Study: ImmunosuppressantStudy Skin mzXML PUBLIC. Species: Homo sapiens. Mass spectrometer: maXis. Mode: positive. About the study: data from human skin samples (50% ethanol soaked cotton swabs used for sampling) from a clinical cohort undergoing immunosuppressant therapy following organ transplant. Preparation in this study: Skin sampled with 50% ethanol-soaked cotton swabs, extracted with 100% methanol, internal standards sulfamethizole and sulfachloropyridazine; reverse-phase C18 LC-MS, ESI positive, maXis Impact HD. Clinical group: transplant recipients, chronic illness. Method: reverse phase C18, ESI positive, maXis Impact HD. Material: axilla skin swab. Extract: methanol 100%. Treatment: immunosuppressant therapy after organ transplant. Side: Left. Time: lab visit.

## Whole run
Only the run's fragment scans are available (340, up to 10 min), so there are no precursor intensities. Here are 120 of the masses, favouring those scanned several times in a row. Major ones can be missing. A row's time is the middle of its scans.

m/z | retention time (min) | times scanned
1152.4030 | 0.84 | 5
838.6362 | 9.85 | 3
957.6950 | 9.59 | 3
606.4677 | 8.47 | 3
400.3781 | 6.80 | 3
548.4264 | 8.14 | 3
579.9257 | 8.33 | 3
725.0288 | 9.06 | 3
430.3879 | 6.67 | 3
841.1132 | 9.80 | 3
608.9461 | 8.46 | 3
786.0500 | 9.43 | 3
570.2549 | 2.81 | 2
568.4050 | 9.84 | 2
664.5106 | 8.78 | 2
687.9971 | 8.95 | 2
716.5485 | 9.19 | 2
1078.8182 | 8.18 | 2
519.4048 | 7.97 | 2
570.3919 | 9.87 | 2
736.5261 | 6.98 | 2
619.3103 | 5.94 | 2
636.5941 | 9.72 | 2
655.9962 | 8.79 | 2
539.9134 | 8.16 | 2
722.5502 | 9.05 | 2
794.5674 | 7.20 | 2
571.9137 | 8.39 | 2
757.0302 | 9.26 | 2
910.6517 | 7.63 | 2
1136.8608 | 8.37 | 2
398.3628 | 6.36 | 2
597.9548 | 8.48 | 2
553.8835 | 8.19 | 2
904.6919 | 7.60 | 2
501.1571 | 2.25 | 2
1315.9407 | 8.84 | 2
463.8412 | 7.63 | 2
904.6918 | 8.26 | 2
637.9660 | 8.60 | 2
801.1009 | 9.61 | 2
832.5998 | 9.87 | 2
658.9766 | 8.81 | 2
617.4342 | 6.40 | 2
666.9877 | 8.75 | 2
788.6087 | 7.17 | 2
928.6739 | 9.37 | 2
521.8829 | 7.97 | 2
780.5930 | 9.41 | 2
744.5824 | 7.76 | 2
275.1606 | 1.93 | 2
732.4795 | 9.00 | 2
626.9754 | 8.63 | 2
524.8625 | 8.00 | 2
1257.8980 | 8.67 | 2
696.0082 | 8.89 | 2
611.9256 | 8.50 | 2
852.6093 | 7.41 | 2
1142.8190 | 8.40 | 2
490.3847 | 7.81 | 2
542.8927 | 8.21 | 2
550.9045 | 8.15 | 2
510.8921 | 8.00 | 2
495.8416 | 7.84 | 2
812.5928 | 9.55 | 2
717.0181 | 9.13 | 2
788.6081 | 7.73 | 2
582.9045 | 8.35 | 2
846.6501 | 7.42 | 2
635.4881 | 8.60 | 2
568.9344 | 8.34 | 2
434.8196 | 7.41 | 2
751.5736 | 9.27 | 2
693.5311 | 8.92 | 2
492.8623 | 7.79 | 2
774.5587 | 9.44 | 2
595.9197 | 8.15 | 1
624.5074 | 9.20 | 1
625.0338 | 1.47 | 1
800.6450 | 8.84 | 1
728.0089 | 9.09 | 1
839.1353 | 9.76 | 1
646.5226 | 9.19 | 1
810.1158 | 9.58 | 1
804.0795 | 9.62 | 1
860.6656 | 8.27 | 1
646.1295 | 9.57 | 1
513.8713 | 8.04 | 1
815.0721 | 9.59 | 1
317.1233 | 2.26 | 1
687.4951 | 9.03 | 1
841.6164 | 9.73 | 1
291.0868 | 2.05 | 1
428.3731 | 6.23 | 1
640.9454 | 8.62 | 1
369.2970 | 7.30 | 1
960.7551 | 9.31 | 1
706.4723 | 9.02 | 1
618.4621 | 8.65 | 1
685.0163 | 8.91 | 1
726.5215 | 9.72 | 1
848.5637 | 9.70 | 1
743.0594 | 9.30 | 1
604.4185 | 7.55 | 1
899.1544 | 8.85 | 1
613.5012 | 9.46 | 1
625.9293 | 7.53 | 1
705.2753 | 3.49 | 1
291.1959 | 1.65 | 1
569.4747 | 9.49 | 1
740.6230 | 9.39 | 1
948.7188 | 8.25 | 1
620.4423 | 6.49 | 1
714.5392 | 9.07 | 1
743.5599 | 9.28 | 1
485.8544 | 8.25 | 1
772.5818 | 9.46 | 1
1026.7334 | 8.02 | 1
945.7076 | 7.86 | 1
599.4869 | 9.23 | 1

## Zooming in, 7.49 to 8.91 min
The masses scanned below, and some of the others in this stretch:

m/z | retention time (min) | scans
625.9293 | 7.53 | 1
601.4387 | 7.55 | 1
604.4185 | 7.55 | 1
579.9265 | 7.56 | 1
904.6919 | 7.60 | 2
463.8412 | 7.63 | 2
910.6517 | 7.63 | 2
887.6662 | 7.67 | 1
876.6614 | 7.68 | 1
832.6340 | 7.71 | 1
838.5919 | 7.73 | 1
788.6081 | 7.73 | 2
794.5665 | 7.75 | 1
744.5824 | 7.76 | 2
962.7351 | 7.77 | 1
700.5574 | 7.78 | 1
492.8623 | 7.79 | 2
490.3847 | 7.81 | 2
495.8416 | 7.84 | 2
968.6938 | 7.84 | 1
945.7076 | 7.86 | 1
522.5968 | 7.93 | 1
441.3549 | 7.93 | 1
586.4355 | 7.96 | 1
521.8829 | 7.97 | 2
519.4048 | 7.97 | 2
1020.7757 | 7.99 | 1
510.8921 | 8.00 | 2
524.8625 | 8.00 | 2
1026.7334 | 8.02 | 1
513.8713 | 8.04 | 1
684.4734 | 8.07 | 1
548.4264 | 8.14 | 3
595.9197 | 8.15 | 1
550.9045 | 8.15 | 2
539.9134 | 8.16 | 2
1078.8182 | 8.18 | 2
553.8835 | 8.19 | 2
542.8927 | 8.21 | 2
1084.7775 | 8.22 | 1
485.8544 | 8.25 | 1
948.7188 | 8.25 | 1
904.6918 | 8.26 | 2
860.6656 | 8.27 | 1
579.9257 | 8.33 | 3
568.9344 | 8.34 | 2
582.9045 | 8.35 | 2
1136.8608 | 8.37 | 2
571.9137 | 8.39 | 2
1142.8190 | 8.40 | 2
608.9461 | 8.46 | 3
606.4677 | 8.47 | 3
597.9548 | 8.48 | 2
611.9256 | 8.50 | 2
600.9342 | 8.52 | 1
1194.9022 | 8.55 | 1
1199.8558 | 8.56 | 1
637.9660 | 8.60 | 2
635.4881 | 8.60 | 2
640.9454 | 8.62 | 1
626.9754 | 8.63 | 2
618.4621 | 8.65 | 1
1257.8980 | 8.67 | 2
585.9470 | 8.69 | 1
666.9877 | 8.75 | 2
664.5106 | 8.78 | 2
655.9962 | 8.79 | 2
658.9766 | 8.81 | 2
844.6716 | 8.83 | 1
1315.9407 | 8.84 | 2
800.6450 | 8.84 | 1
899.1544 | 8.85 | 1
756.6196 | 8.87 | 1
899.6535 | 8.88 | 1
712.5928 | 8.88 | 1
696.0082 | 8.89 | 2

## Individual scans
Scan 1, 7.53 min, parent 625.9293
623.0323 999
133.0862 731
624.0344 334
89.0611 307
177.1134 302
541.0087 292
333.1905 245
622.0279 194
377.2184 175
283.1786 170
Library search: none. Formula: undetermined.

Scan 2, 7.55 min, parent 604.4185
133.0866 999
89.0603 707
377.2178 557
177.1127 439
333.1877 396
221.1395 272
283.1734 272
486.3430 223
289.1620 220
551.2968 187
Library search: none. Formula: undetermined. Fragments with one fitting formula: 133.0866 C6H13O3+, 89.0603 C4H9O2+.

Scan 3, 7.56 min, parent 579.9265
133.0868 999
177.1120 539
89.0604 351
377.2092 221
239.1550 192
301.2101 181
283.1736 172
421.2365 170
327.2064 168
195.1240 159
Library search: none. Formula: undetermined. Fragments with one fitting formula: 133.0868 C6H13O3+, 89.0604 C4H9O2+.

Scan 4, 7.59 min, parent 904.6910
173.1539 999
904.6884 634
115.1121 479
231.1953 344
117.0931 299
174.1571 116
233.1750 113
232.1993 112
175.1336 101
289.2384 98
Best ion formula, uncertain: C46H98NO15+. Estimated probability 0.66.
Candidates for C46H94O15 [M+NH4]+, with the chance of each: CCCCOCC(C)OCC(C)OCC(C)OCC(C)OCC(C)OCC(C)OCC(C)OCC(C)OCC(C)OCC(C)OCC(C)OCC(C)OCC(C)OCC(C)O, p=43%; CCCCOC(C)COC(C)COC(C)COC(C)COC(C)COC(C)COC(C)COC(C)COC(C)COC(C)COC(C)COC(C)COC(C)COC(C)CO, p=9%; none of these, p=48%
Peaks: 115.1121: C7H15O+; 175.1336: C9H19O3+; 231.1953: C13H27O3+; 233.1750: C12H25O4+; 289.2384: C16H33O4+; 904.6884: C46H98NO15+ precursor

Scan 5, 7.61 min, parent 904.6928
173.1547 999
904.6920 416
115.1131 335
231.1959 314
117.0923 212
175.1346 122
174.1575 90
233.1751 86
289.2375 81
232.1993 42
Best ion formula, uncertain: C46H98NO15+. Estimated probability 0.66.
Candidates for C46H94O15 [M+NH4]+, with the chance of each: CCCCOCC(C)OCC(C)OCC(C)OCC(C)OCC(C)OCC(C)OCC(C)OCC(C)OCC(C)OCC(C)OCC(C)OCC(C)OCC(C)OCC(C)O, p=43%; CCCCOC(C)COC(C)COC(C)COC(C)COC(C)COC(C)COC(C)COC(C)COC(C)COC(C)COC(C)COC(C)COC(C)COC(C)CO, p=9%; none of these, p=48%
Peaks: 175.1346: C12H17N+•; 231.1959: C13H27O3+; 233.1751: C12H25O4+; 289.2375: C16H33O4+; 904.6920: C46H98NO15+ precursor

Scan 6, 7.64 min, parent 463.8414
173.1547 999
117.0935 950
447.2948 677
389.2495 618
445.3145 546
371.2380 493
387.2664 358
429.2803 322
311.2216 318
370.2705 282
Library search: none. Formula: undetermined.

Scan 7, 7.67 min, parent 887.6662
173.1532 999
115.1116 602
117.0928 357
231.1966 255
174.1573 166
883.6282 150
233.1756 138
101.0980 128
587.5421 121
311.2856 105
Best ion formula, uncertain: C46H95O15+. A better scan would help confirm this. Estimated probability 0.71.
Candidates for C46H94O15 [M+H]+, with the chance of each: CCCCOCC(C)OCC(C)OCC(C)OCC(C)OCC(C)OCC(C)OCC(C)OCC(C)OCC(C)OCC(C)OCC(C)OCC(C)OCC(C)OCC(C)O, p=20%; CCCCOC(C)COC(C)COC(C)COC(C)COC(C)COC(C)COC(C)COC(C)COC(C)COC(C)COC(C)COC(C)COC(C)COC(C)CO, p=17%; none of these, p=63%
Peaks: 115.1116: C7H15O+; 231.1966: C13H27O3+; 233.1756: C12H25O4+

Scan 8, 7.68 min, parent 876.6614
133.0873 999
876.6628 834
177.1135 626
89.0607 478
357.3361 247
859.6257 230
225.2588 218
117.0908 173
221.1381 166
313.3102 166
Ion formula C44H94NO15+; adduct and structure open.

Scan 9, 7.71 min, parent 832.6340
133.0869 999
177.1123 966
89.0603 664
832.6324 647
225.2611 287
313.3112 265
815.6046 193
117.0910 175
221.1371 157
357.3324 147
Ion C42H90NO14+, likely [M+NH4]+ of C42H86O14; structure open. Estimated probability 0.79.
Candidates for C42H86O14 [M+NH4]+, with the chance of each: CCCCCCCCCCCCCCCCOCCOCCOCCOCCOCCOCCOCCOCCOCCOCCOCCOCCOCCO, p=26%; none of these, p=74%
Peaks: 89.0603: C4H9O2+; 117.0910: C6H13O2+; 133.0869: C6H13O3+; 177.1123: C8H17O4+; 221.1371: C10H21O5+; 313.3112: C20H41O2+; 815.6046: C42H87O14+ (loss of NH3); 832.6324: C42H90NO14+ precursor

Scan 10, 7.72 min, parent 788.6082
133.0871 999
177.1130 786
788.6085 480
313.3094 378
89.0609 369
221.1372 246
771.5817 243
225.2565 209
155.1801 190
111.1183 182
Ion formula C40H86NO13+; adduct and structure open. Estimated probability 0.99.
Peaks: 155.1801: C11H23+; 177.1130: C8H17O4+; 221.1372: C10H21O5+; 225.2565: C16H33+; 313.3094: C20H41O2+; 771.5817: C40H83O13+ (loss of NH3); 788.6085: C40H86NO13+ precursor

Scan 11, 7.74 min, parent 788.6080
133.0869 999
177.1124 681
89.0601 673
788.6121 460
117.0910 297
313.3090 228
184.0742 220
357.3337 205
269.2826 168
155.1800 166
Ion C40H86NO13+, likely [M+NH4]+ of C40H82O13; structure open. Estimated probability 0.75.
Candidates for C40H82O13 [M+NH4]+, with the chance of each: CCCCCCCCCCCCCCCCOCCOCCOCCOCCOCCOCCOCCOCCOCCOCCOCCOCCO, p=38%; none of these, p=62%
Peaks: 89.0601: C4H9O2+; 117.0910: C6H13O2+; 133.0869: C6H13O3+; 155.1800: C11H23+; 177.1124: C8H17O4+; 269.2826: C18H37O+; 313.3090: C20H41O2+; 788.6121: C40H86NO13+ precursor

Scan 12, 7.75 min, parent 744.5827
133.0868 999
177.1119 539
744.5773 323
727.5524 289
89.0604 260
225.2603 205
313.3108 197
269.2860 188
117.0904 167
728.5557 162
[M+NH4]+ of C38H78O12; a weak lead is CCCCCCCCCCCCCCCCOCCOCCOCCOCCOCCOCCOCCOCCOCCOCCOCCO or something close to it. Estimated probability 0.52.
Candidates for C38H78O12 [M+NH4]+, with the chance of each: CCCCCCCCCCCCCCCCOCCOCCOCCOCCOCCOCCOCCOCCOCCOCCOCCO, p=43%; none of these, p=57%
Peaks: 89.0604: C4H9O2+; 117.0904: C6H13O2+; 133.0868: C6H13O3+; 177.1119: C8H17O4+; 313.3108: C20H41O2+; 727.5524: C38H79O12+ (loss of NH3); 728.5557: C37H78NO12+ (loss of CH4); 744.5773: C38H82NO12+ precursor

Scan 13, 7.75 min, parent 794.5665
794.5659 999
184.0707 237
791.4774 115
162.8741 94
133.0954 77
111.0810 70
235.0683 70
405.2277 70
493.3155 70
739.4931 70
Best ion formula, uncertain: C45H81NO8P+.

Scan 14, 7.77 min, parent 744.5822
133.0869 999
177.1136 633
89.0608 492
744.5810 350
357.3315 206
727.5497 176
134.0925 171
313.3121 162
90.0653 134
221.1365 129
Best ion formula, uncertain: C38H82NO12+. A better scan would help confirm this.

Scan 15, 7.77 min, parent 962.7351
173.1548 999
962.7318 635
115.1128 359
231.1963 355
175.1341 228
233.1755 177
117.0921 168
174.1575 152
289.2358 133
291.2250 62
Best ion formula, uncertain: C49H104NO16+. Estimated probability 0.50.
Candidates for C49H100O16 [M+NH4]+, with the chance of each: CCCCOCC(C)OCC(C)OCC(C)OCC(C)OCC(C)OCC(C)OCC(C)OCC(C)OCC(C)OCC(C)OCC(C)OCC(C)OCC(C)OCC(C)OCC(C)O (in silico), p=13%; none of these, p=87%
Peaks: 115.1128: C7H15O+; 231.1963: C13H27O3+; 233.1755: C12H25O4+; 289.2358: C16H33O4+; 962.7318: C49H104NO16+ precursor

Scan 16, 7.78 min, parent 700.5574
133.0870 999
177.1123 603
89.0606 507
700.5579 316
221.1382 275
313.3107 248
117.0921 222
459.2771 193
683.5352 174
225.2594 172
Best ion formula, uncertain: C36H78NO11+. A better scan would help confirm this. Estimated probability 0.72.
Candidates for C36H74O11 [M+NH4]+, with the chance of each: CCCCCCCCCCCCCCCCOCCOCCOCCOCCOCCOCCOCCOCCOCCOCCO, p=27%; CCCCCCCCOCCOCCOCCOCCOCCOCCOCCOCCOCCOCCOCCCCCCCC, p=6%; none of these, p=67%
Peaks: 89.0606: C4H9O2+; 133.0870: C6H13O3+; 177.1123: C8H17O4+; 221.1382: C10H21O5+; 313.3107: C20H41O2+; 700.5579: C36H78NO11+ precursor

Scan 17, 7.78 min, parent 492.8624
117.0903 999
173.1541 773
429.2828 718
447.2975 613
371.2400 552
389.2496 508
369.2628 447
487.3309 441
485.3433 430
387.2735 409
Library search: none. Formula: undetermined.

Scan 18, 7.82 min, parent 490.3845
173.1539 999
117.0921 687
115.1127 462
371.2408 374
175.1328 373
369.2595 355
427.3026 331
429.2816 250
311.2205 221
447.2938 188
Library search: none. Formula: undetermined. Fragments with one fitting formula: 117.0921 C6H13O2+, 115.1127 C7H15O+.

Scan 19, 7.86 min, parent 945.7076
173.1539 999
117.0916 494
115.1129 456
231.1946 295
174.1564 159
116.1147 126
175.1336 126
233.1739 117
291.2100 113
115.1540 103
Best ion formula, uncertain: C49H101O16+. Estimated probability 0.57.
Candidates for C49H100O16 [M+H]+, with the chance of each: CC(C)COC(C)COC(C)COC(C)COC(C)COC(C)COC(C)COC(C)COC(C)COC(C)COC(C)COC(C)COC(C)COC(C)COC(C)COC(C)CO, p=21%; CCCCOC(C)COC(C)COC(C)COC(C)COC(C)COC(C)COC(C)COC(C)COC(C)COC(C)COC(C)COC(C)COC(C)COC(C)COC(C)CO, p=17%; none of these, p=62%
Peaks: 117.0916: C6H13O2+; 175.1336: C9H19O3+; 231.1946: C13H27O3+; 233.1739: C12H25O4+; 291.2100: C22H27+

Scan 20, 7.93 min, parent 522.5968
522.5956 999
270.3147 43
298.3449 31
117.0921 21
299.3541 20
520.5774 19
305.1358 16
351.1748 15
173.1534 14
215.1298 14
Ion formula C36H76N+; adduct and structure open.

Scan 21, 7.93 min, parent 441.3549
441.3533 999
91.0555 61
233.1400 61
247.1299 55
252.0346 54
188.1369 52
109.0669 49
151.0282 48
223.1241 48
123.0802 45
Ion formula C24H50NaO5+; adduct and structure open. Another ion of the same compound would help confirm this.

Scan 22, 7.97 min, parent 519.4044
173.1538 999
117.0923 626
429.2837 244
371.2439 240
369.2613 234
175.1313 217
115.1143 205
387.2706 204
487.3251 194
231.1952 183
Best ion formula, uncertain: C32H55O5+. A better scan would help confirm this.

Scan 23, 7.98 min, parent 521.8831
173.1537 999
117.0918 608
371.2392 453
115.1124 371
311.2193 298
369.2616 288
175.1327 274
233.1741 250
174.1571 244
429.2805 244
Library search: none. Formula: undetermined. Fragments with one fitting formula: 117.0918 C6H13O2+, 115.1124 C7H15O+.

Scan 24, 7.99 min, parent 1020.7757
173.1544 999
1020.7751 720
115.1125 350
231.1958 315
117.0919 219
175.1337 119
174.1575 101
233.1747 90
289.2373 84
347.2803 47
Best ion formula, uncertain: C52H110NO17+. Estimated probability 0.64.
Candidates for C52H106O17 [M+NH4]+, with the chance of each: CCCCOCC(C)OCC(C)OCC(C)OCC(C)OCC(C)OCC(C)OCC(C)OCC(C)OCC(C)OCC(C)OCC(C)OCC(C)OCC(C)OCC(C)OCC(C)OCC(C)O, p=48%; none of these, p=52%
Peaks: 115.1125: C7H15O+; 117.0919: C6H13O2+; 175.1337: C9H19O3+; 231.1958: C13H27O3+; 233.1747: C12H25O4+; 289.2373: C16H33O4+; 347.2803: C19H39O5+; 1020.7751: C52H110NO17+ precursor

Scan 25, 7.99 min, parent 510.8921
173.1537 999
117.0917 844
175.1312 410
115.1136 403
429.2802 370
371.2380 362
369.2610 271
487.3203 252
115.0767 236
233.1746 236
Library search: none. Formula: undetermined. Fragments with one fitting formula: 117.0917 C6H13O2+.

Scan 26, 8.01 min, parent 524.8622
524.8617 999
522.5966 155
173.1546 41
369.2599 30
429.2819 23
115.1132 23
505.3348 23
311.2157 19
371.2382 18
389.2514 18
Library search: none. Formula: undetermined.

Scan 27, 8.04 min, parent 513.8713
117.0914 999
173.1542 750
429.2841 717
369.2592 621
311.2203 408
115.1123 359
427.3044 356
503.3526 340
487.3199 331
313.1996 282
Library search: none. Formula: undetermined. Fragments with one fitting formula: 117.0914 C6H13O2+, 115.1123 C7H15O+.

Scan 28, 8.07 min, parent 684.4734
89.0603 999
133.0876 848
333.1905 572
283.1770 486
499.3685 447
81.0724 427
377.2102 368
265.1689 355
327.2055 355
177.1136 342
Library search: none. Formula: undetermined. Fragments with one fitting formula: 89.0603 C4H9O2+.

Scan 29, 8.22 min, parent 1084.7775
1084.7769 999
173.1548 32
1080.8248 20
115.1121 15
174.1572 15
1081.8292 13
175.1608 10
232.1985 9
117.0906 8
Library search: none. Formula: undetermined. Fragments with one fitting formula: 115.1121 C7H15O+.

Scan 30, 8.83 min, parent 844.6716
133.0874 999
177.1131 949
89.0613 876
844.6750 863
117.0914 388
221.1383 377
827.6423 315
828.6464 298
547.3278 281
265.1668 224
Best ion formula, uncertain: C44H94NO13+. Estimated probability 0.59. Likely class: Organooxygen compounds.
Peaks: 117.0914: C6H13O2+; 265.1668: C15H23NO3+•; 827.6423: C44H91O13+ (loss of NH3); 828.6464: C43H90NO13+ (loss of CH4); 844.6750: C44H94NO13+ precursor

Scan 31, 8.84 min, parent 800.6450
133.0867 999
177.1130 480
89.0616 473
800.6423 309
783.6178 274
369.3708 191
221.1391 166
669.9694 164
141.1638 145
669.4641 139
Ion C42H90NO12+, likely [M+NH4]+ of C42H86O12; structure open. Estimated probability 0.75.
Candidates for C42H86O12 [M+NH4]+, with the chance of each: CCCCCCCCCCOCCOCCOCCOCCOCCOCCOCCOCCOCCOCCOCCOCCCCCCCCCC, p=19%; CCCCCCCCCCCCCOCCOCCOCCOCCOCCOCCOCCOCCOCCOCCOCCOCCCCCCC, p=17%; CCCCCCCCCCCCOCCOCCOCCOCCOCCOCCOCCOCCOCCOCCOCCOCCCCCCCC, p=6%; CCCCCCCCCCCCCCCOCCOCCOCCOCCOCCOCCOCCOCCOCCOCCOCCOCCCCC, p=4%; none of these, p=54%
Peaks: 141.1638: C10H21+; 369.3708: C24H49O2+; 783.6178: C42H87O12+ (loss of NH3); 800.6423: C42H90NO12+ precursor

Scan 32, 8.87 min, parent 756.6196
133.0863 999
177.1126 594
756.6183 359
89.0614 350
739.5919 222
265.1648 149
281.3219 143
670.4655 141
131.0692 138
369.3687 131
Ion C40H86NO11+, likely [M+NH4]+ of C40H82O11; structure open. Estimated probability 0.92.
Candidates for C40H82O11 [M+NH4]+, with the chance of each: CCCCCCCCCCCCCCCCCCCCOCCOCCOCCOCCOCCOCCOCCOCCOCCOCCO (in silico), p=11%; CC(C)CCCC(C)CCCC(C)CCCC(C)CCOCCOCCOCCOCCOCCOCCOCCOCCOCCOCCO, p=9%; none of these, p=80%
Peaks: 265.1648: C12H25O6+; 281.3219: C20H41+; 739.5919: C40H83O11+ (loss of NH3); 756.6183: C40H86NO11+ precursor

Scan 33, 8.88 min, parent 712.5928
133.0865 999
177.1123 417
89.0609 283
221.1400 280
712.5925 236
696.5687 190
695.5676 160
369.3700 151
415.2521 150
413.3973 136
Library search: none. Formula: undetermined. Mass differences fit NH3 to 695.5676. Fragments with one fitting formula: 133.0865 C6H13O3+.

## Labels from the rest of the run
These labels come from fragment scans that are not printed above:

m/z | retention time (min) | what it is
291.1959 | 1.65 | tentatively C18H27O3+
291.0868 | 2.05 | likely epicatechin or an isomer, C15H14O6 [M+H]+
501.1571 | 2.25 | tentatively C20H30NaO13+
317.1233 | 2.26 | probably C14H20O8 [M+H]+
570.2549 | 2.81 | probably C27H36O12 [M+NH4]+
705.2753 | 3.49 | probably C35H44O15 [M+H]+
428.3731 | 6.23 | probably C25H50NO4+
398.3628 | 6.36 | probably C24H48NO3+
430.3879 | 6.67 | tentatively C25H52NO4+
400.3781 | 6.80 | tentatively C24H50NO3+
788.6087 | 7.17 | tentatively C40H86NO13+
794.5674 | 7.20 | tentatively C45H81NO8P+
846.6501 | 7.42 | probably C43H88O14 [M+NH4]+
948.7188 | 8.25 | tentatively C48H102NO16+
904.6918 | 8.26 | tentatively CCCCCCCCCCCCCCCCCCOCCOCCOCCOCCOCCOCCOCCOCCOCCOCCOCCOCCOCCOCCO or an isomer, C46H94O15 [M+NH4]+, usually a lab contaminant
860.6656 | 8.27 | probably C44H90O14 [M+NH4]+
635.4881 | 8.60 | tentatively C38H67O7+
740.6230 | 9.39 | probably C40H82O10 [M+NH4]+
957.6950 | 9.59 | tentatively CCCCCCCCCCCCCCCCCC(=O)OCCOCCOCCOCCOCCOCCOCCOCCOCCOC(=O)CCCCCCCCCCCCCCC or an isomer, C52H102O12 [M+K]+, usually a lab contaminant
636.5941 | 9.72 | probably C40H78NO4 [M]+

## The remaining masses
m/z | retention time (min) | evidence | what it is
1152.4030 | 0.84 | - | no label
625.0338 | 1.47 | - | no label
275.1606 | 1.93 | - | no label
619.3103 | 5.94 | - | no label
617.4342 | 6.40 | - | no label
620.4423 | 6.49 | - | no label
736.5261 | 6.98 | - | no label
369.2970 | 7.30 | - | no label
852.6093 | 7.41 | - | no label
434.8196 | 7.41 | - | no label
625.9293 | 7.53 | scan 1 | no label
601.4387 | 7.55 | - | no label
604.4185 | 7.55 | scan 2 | no label
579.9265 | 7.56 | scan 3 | no label
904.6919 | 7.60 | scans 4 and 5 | tentatively C46H98NO15+
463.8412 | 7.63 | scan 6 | no label
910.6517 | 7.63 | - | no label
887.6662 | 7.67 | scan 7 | tentatively C46H95O15+
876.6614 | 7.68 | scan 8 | probably C44H94NO15+
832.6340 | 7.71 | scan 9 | probably C42H86O14 [M+NH4]+
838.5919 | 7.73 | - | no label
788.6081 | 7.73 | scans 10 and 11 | probably C40H82O13 [M+NH4]+
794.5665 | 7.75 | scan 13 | tentatively C45H81NO8P+
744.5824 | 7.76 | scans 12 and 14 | tentatively CCCCCCCCCCCCCCCCOCCOCCOCCOCCOCCOCCOCCOCCOCCOCCOCCO or an isomer, C38H78O12 [M+NH4]+, usually a lab contaminant
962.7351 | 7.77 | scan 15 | tentatively C49H104NO16+
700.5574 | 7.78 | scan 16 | tentatively C36H78NO11+
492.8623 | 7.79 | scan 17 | no label
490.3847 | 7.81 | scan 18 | no label
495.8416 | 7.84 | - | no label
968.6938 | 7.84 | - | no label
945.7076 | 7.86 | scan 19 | tentatively C49H101O16+
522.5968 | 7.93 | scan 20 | probably C36H76N+
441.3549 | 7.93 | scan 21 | probably C24H50NaO5+
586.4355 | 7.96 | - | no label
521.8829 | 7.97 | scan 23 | no label
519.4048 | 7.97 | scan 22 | tentatively C32H55O5+
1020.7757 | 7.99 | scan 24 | tentatively C52H110NO17+
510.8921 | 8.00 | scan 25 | no label
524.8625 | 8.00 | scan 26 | no label
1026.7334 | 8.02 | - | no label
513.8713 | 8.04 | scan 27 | no label
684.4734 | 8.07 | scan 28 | no label
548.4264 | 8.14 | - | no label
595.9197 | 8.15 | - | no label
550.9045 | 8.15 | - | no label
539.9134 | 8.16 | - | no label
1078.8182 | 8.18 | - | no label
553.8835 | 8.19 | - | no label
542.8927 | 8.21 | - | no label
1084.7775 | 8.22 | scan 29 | no label
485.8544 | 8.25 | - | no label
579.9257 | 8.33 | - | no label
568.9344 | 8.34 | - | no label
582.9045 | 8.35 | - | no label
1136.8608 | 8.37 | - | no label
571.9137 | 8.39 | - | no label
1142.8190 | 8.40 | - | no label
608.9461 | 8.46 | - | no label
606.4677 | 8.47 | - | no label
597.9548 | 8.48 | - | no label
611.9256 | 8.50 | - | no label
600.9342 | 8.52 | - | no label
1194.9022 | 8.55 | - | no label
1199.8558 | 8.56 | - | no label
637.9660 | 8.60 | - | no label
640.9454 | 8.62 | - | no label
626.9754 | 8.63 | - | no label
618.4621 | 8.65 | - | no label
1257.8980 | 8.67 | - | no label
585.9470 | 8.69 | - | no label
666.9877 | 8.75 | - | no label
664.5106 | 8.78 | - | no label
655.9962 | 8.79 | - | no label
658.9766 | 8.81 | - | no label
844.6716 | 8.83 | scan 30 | tentatively C44H94NO13+
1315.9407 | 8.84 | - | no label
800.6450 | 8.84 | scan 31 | probably C42H86O12 [M+NH4]+
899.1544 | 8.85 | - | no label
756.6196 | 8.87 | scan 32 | probably C40H82O11 [M+NH4]+
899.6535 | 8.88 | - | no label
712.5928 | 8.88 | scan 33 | no label
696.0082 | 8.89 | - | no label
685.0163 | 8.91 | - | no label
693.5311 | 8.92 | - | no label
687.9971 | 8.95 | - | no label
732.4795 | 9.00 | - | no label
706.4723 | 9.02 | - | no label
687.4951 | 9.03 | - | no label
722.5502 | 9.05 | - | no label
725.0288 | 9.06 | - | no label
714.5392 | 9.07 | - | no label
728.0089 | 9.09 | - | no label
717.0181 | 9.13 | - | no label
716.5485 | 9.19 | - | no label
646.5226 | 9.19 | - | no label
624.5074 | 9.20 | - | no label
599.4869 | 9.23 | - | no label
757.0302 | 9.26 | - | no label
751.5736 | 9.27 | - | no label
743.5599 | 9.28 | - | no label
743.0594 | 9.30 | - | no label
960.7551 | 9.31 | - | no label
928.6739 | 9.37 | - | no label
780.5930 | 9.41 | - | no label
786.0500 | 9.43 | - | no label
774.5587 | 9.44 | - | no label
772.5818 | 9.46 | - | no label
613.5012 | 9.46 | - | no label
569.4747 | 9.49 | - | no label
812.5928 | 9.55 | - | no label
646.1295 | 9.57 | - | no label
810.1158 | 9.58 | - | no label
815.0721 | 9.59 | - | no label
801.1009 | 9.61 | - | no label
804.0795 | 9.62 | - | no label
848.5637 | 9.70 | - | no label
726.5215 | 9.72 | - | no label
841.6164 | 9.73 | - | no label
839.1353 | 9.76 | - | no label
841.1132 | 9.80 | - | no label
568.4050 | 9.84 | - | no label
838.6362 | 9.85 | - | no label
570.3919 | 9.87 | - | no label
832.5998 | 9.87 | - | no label